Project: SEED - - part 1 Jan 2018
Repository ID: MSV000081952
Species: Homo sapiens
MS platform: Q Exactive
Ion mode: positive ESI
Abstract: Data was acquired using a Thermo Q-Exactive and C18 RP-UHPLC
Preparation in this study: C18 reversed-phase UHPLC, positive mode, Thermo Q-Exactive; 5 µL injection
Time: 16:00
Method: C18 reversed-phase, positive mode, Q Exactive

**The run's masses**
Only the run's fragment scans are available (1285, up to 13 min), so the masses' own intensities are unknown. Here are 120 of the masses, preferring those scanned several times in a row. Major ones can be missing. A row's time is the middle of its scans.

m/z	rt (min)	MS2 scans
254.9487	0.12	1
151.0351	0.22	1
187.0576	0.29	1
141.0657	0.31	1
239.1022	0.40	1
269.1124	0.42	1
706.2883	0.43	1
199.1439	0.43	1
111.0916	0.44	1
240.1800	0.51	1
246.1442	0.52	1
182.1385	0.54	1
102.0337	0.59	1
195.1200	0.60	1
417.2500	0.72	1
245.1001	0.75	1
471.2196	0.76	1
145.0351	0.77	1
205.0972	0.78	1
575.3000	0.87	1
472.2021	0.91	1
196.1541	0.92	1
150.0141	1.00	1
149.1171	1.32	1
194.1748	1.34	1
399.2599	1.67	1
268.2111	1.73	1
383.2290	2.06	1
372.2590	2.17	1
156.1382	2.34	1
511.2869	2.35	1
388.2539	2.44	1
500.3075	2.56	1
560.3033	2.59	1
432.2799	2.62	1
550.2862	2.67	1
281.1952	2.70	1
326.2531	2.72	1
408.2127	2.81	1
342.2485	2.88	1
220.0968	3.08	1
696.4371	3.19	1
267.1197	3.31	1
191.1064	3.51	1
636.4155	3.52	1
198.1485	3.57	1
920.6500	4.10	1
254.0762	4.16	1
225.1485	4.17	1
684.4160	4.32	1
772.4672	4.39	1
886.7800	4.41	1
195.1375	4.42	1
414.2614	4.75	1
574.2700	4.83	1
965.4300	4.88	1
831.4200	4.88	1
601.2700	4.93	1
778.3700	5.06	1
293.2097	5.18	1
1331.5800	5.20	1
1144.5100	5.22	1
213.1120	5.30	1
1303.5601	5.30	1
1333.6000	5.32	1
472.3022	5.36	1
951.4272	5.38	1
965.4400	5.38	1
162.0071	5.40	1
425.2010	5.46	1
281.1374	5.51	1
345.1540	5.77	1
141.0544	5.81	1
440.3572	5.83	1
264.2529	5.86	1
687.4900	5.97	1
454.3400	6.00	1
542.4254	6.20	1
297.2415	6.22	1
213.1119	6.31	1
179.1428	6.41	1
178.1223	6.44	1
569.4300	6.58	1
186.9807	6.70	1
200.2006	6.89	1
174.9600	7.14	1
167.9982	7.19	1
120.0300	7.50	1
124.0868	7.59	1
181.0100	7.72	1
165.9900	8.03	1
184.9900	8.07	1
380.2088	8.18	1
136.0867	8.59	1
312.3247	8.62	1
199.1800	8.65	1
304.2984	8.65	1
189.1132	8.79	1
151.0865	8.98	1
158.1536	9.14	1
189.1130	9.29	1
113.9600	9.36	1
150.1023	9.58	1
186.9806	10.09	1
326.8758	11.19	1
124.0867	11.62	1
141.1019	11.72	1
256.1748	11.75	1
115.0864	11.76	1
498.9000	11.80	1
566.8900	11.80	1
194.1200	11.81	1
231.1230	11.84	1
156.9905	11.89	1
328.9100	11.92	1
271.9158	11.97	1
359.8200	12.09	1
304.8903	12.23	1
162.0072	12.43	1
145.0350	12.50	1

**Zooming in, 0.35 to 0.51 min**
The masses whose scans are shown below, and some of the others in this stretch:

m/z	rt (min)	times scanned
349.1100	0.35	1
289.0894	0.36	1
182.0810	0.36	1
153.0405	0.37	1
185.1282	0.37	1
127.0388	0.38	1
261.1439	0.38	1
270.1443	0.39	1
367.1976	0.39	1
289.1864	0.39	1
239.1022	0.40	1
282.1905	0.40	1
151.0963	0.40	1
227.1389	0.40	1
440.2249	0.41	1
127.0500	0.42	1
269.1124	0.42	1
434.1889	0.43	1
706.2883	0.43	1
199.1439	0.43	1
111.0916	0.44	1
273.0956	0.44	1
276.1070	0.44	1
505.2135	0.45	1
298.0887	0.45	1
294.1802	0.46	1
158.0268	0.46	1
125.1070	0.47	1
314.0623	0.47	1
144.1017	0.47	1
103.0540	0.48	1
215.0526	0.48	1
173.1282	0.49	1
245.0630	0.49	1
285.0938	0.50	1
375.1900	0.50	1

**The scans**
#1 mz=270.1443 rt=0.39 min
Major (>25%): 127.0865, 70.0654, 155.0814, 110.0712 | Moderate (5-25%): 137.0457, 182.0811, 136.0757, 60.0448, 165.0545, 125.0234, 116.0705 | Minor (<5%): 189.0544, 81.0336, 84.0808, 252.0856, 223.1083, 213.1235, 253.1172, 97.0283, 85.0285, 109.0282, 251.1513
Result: Likely Gly-Pro-Pro, NCC(=O)N1CCCC1C(=O)N1CCCC1C(=O)O or a close isomer (C12H19N3O4, [M+H]+). Estimated probability 0.76. Class: Polypeptides.

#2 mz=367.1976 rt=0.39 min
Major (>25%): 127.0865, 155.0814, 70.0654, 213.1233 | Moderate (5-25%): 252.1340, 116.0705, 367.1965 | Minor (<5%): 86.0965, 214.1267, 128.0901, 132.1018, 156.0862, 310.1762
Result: Tentatively NCC(=O)N1CCCC1C(=O)N1CCCC1C(=O)N1CCCC1C(=O)O or a related isomer (C17H26N4O5, [M+H]+). Estimated probability 0.65. Class: Polypeptides.

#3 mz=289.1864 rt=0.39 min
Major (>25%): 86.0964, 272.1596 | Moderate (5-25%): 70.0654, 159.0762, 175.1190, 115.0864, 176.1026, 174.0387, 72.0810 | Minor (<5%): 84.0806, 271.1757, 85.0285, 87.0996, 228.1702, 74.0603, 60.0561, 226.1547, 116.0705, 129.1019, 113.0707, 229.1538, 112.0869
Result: C12H25N4O4+; most likely C12H24N4O4 as [M+H]+. No structure assigned. Estimated probability 0.96. Class: Carboxylic acids and derivatives.
Possible structures for C12H24N4O4 [M+H]+ (probability):
CC(C)CC(N)C(=O)NC(CCCNC(N)=O)C(=O)O (in silico): 16%
other: 84%

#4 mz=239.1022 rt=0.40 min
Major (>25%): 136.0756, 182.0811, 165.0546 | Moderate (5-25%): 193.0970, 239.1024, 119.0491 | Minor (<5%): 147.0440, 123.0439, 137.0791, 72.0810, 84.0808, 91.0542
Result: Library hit: Gly-Tyr; C11H14N2O4; [M+H]+; NCC(=O)NC(Cc1ccc(O)cc1)C(=O)O. Class: Organic acids and derivatives / Carboxylic acids and derivatives.

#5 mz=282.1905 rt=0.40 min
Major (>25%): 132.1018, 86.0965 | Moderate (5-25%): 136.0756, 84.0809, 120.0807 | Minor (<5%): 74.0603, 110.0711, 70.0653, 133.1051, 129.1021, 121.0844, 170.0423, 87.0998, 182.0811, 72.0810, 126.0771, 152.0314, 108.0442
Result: Best ion formula, uncertain: C12H28NO6+. This spectrum alone may not be enough to confirm it. Estimated probability 0.67.
Possible structures for C12H27NO6 [M+H]+ (probability):
OCCOCCOCCOCCN(CCO)CCO: 27%
OCCOCCNCCOCCOCCOCCO: 6%
OCCNCCOCCOCCOCCOCCO: 3%
other: 64%

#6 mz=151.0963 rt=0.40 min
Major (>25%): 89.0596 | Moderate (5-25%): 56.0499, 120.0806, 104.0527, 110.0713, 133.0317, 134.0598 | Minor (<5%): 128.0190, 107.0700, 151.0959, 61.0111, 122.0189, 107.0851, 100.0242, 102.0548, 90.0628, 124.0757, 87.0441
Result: C6H15O4+; most likely C6H14O4 as [M+H]+. No structure assigned. This scan alone may not settle the call. Estimated probability 0.92.
Possible structures for C6H14O4 [M+H]+ (probability):
Triethylene glycol, OCCOCCOCCO: 47%
other: 53%

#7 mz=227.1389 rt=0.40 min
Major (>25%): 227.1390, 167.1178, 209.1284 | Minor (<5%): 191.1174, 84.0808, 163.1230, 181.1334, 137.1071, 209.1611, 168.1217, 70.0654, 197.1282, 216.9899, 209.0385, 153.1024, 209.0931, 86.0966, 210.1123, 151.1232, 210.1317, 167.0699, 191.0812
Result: C11H19N2O3+; most likely C11H18N2O3 as [M+H]+. No structure assigned. Estimated probability 0.81.

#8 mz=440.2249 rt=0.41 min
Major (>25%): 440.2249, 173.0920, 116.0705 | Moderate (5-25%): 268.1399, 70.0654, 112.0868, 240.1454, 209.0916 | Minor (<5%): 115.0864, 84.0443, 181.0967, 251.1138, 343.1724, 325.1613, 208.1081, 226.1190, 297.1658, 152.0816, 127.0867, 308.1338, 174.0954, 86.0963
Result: C18H30N7O6+; most likely C18H29N7O6 as [M+H]+. No structure assigned. Estimated probability 1.00. Class: Polypeptides.
Possible structures for C18H29N7O6 [M+H]+ (probability):
N=C(N)NCCCC(NC(=O)C1CCC(=O)N1)C(=O)NCC(=O)N1CCCC1C(=O)O (in silico): 21%
other: 79%

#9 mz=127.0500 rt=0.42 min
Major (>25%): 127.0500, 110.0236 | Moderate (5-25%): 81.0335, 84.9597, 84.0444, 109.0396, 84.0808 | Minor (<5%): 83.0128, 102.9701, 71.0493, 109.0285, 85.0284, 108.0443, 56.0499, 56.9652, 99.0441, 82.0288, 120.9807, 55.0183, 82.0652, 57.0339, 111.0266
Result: Tentatively Thymine, Cc1cnc(O)nc1O (C5H6N2O2, [M+H]+). Estimated probability 0.64.
Possible structures for C5H6N2O2 [M+H]+ (probability):
Thymine, Cc1cnc(O)nc1O: 64%
other: 36%

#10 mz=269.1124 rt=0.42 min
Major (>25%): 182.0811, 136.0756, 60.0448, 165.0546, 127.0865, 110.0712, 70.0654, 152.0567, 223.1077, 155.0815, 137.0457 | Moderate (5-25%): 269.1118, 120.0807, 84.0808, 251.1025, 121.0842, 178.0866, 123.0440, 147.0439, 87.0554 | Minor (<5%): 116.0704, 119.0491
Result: C12H16N2O5, [M+H]+: Ser-Tyr or an isomer (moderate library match). NC(CO)C(=O)NC(Cc1ccc(O)cc1)C(=O)O

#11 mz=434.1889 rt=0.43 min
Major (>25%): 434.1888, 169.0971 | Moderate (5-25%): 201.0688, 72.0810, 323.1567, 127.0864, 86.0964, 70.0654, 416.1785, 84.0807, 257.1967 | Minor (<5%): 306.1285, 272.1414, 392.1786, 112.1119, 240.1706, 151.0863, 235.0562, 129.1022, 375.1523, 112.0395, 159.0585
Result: C17H32N5O4S2+; most likely C17H31N5O4S2 as [M+H]+. No structure assigned. Estimated probability 0.85.

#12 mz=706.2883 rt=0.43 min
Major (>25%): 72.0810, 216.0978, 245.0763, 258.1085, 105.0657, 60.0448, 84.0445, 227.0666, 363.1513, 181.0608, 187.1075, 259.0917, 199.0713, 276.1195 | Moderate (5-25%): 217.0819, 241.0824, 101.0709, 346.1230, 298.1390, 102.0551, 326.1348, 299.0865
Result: C27H44N7O15+; most likely C27H43N7O15 as [M+H]+. No structure assigned. Estimated probability 0.98.

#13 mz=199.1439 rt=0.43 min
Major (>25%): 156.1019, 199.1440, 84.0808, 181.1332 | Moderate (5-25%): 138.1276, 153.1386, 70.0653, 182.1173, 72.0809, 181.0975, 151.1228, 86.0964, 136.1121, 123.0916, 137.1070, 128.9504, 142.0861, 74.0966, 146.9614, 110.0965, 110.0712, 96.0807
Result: Best ion formula, uncertain: C10H19N2O2+. Estimated probability 0.81.

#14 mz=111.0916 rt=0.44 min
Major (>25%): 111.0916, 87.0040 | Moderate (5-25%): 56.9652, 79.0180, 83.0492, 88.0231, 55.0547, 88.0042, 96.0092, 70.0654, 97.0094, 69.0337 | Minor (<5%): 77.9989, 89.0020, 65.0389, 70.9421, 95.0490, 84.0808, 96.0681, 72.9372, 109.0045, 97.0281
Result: Best ion formula, uncertain: C6H11N2+. Much of the strong signal is not assigned to this ion.

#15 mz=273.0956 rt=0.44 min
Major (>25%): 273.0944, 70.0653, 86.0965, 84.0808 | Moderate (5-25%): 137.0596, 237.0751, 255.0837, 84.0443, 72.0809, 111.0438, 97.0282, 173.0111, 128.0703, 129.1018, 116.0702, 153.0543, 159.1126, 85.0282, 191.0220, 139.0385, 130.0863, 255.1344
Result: Mass differences fit 2 H2O to 237.0751, C6H10O5 to 111.0438. Small ions: 86.0965 C5H12N+, 84.0808 C5H10N+, 84.0443 C4H6NO+, 72.0809 C4H10N+, 70.0653 C4H8N+. Commonly read as 86.0965 (leucine or isoleucine immonium), 84.0808 (lysine or pipecolate immonium), 84.0443 (glutamate or glutamine fragment), though other structures fit.

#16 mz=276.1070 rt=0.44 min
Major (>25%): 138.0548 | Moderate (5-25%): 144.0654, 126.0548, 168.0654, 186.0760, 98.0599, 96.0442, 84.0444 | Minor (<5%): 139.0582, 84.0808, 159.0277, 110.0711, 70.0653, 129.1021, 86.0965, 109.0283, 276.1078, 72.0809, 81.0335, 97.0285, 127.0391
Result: Composition C11H18NO7+; not identified further. Estimated probability 1.00. Class: Organooxygen compounds.

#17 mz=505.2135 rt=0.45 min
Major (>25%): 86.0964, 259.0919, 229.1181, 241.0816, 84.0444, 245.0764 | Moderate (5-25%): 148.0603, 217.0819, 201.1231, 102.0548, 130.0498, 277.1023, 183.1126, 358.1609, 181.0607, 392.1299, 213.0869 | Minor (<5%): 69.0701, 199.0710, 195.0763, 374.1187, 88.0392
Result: C20H33N4O11+; most likely C20H32N4O11 as [M+H]+. No structure assigned. Estimated probability 1.00.
Possible structures for C20H32N4O11 [M+H]+ (probability):
CCC(C)C(N)C(=O)NC(CC(=O)O)C(=O)NC(CCC(=O)O)C(=O)NC(CCC(=O)O)C(=O)O (in silico): 15%
other: 85%

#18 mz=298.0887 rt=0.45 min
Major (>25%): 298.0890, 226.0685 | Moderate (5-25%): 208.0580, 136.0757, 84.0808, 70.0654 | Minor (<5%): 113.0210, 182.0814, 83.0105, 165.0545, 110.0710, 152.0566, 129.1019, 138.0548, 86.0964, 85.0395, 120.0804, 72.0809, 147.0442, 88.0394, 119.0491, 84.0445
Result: C11H17NNaO7+; most likely C11H17NO7 as [M+Na]+. No structure assigned. Estimated probability 0.90.
Possible structures for C11H17NO7 [M+Na]+ (probability):
CC(O)=NC1C2OCC(O2)C(O)C1OC(C)C(=O)O: 48%
CC(=O)NC1C2COC(O2)C(O)C1OC(C)C(=O)O: 5%
other: 47%

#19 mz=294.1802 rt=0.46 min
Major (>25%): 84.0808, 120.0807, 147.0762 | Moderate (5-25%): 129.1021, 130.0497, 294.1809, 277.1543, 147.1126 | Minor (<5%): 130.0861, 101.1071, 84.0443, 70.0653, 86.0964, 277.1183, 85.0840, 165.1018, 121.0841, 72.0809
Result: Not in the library, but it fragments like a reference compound (NCCCCC(NC(=O)Cc1ccccc1)C(=O)O) offset by +29.0265 = +CH3N. (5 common, 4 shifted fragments) So [M+H]+ of C15H23N3O3. Treat the relationship as a lead only.

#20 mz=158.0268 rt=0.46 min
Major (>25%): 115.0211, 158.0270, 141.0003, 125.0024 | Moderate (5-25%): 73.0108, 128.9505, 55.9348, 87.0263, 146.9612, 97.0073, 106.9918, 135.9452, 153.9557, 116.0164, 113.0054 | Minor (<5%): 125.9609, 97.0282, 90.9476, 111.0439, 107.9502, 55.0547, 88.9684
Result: Composition C6H8NO2S+; not identified further. Estimated probability 0.93.

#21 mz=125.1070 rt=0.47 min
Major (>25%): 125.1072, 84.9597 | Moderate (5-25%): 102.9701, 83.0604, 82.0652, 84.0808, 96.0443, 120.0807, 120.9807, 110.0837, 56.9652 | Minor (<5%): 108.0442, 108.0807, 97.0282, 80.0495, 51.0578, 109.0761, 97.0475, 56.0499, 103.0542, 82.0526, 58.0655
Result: Composition C7H13N2+; not identified further. This scan alone may not settle the call.

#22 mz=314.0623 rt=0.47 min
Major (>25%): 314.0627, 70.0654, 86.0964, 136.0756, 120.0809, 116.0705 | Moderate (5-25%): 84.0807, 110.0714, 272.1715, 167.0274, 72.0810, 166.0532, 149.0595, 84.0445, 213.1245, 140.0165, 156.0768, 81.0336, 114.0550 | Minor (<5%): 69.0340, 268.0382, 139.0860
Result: Elutes with scan 18, and the two masses fit one molecule, C11H17NO7, as [M+Na]+ there and [M+K]+ here. Going by this scan only: Tentative formulas, best first: C12H16N3O3S2+, score 0.57. The first would be C12H15N3O3S2 as [M+H]+. Small ions: 136.0756 C8H10NO+, 120.0809 C8H10N+, 116.0705 C5H10NO2+, 86.0964 C5H12N+, 70.0654 C4H8N+. Commonly read as 136.0756 (tyrosine immonium), 120.0809 (phenylalanine immonium), 86.0964 (leucine or isoleucine immonium), though other structures fit.

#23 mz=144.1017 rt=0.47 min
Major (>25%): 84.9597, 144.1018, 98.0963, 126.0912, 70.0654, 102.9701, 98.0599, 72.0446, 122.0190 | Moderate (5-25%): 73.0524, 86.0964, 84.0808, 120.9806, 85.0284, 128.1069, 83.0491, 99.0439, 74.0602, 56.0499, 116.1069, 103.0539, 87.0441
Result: Composition C7H14NO2+; not identified further. Estimated probability 0.99.

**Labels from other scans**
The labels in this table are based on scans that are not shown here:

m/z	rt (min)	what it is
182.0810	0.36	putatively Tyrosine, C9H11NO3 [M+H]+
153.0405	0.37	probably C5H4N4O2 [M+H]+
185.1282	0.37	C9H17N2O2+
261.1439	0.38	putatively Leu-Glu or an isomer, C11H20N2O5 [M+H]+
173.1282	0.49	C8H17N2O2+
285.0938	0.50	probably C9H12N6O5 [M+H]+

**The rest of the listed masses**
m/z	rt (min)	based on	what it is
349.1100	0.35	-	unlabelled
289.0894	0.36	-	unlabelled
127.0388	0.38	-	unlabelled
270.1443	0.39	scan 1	likely Gly-Pro-Pro or an isomer, C12H19N3O4 [M+H]+
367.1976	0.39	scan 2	tentatively NCC(=O)N1CCCC1C(=O)N1CCCC1C(=O)N1CCCC1C(=O)O or an isomer, C17H26N4O5 [M+H]+
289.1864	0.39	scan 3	probably C12H24N4O4 [M+H]+
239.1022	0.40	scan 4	putatively Gly-Tyr, C11H14N2O4 [M+H]+
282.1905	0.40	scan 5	tentatively C12H28NO6+
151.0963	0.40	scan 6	probably C6H14O4 [M+H]+
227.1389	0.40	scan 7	probably C11H18N2O3 [M+H]+
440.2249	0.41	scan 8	probably C18H29N7O6 [M+H]+
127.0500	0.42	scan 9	tentatively Thymine, C5H6N2O2 [M+H]+
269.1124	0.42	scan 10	tentatively Ser-Tyr or an isomer, C12H16N2O5 [M+H]+
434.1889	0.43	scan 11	probably C17H31N5O4S2 [M+H]+
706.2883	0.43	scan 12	probably C27H43N7O15 [M+H]+
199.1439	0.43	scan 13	tentatively C10H19N2O2+
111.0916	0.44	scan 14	tentatively C6H11N2+ (the spectrum may be mixed)
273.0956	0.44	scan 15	unlabelled
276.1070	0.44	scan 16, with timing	probably [M+H]+ of the molecule that gives 298.0887 (C11H17NO7)
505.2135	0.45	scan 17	probably C20H32N4O11 [M+H]+
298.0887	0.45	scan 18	probably C11H17NO7 [M+Na]+
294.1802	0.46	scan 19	probably C15H23N3O3 [M+H]+
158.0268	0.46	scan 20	C6H8NO2S+
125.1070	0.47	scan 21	probably C7H13N2+
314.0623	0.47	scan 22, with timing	probably [M+K]+ of the molecule that gives 298.0887 (C11H17NO7)
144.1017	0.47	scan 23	C7H14NO2+
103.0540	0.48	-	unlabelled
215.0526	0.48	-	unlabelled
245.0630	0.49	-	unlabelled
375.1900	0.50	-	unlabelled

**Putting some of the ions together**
- At 0.45 min, 3 masses probably come from one molecule, C11H17NO7: 298.0887 [M+Na]+, 276.1070 [M+H]+ and 314.0623 [M+K]+.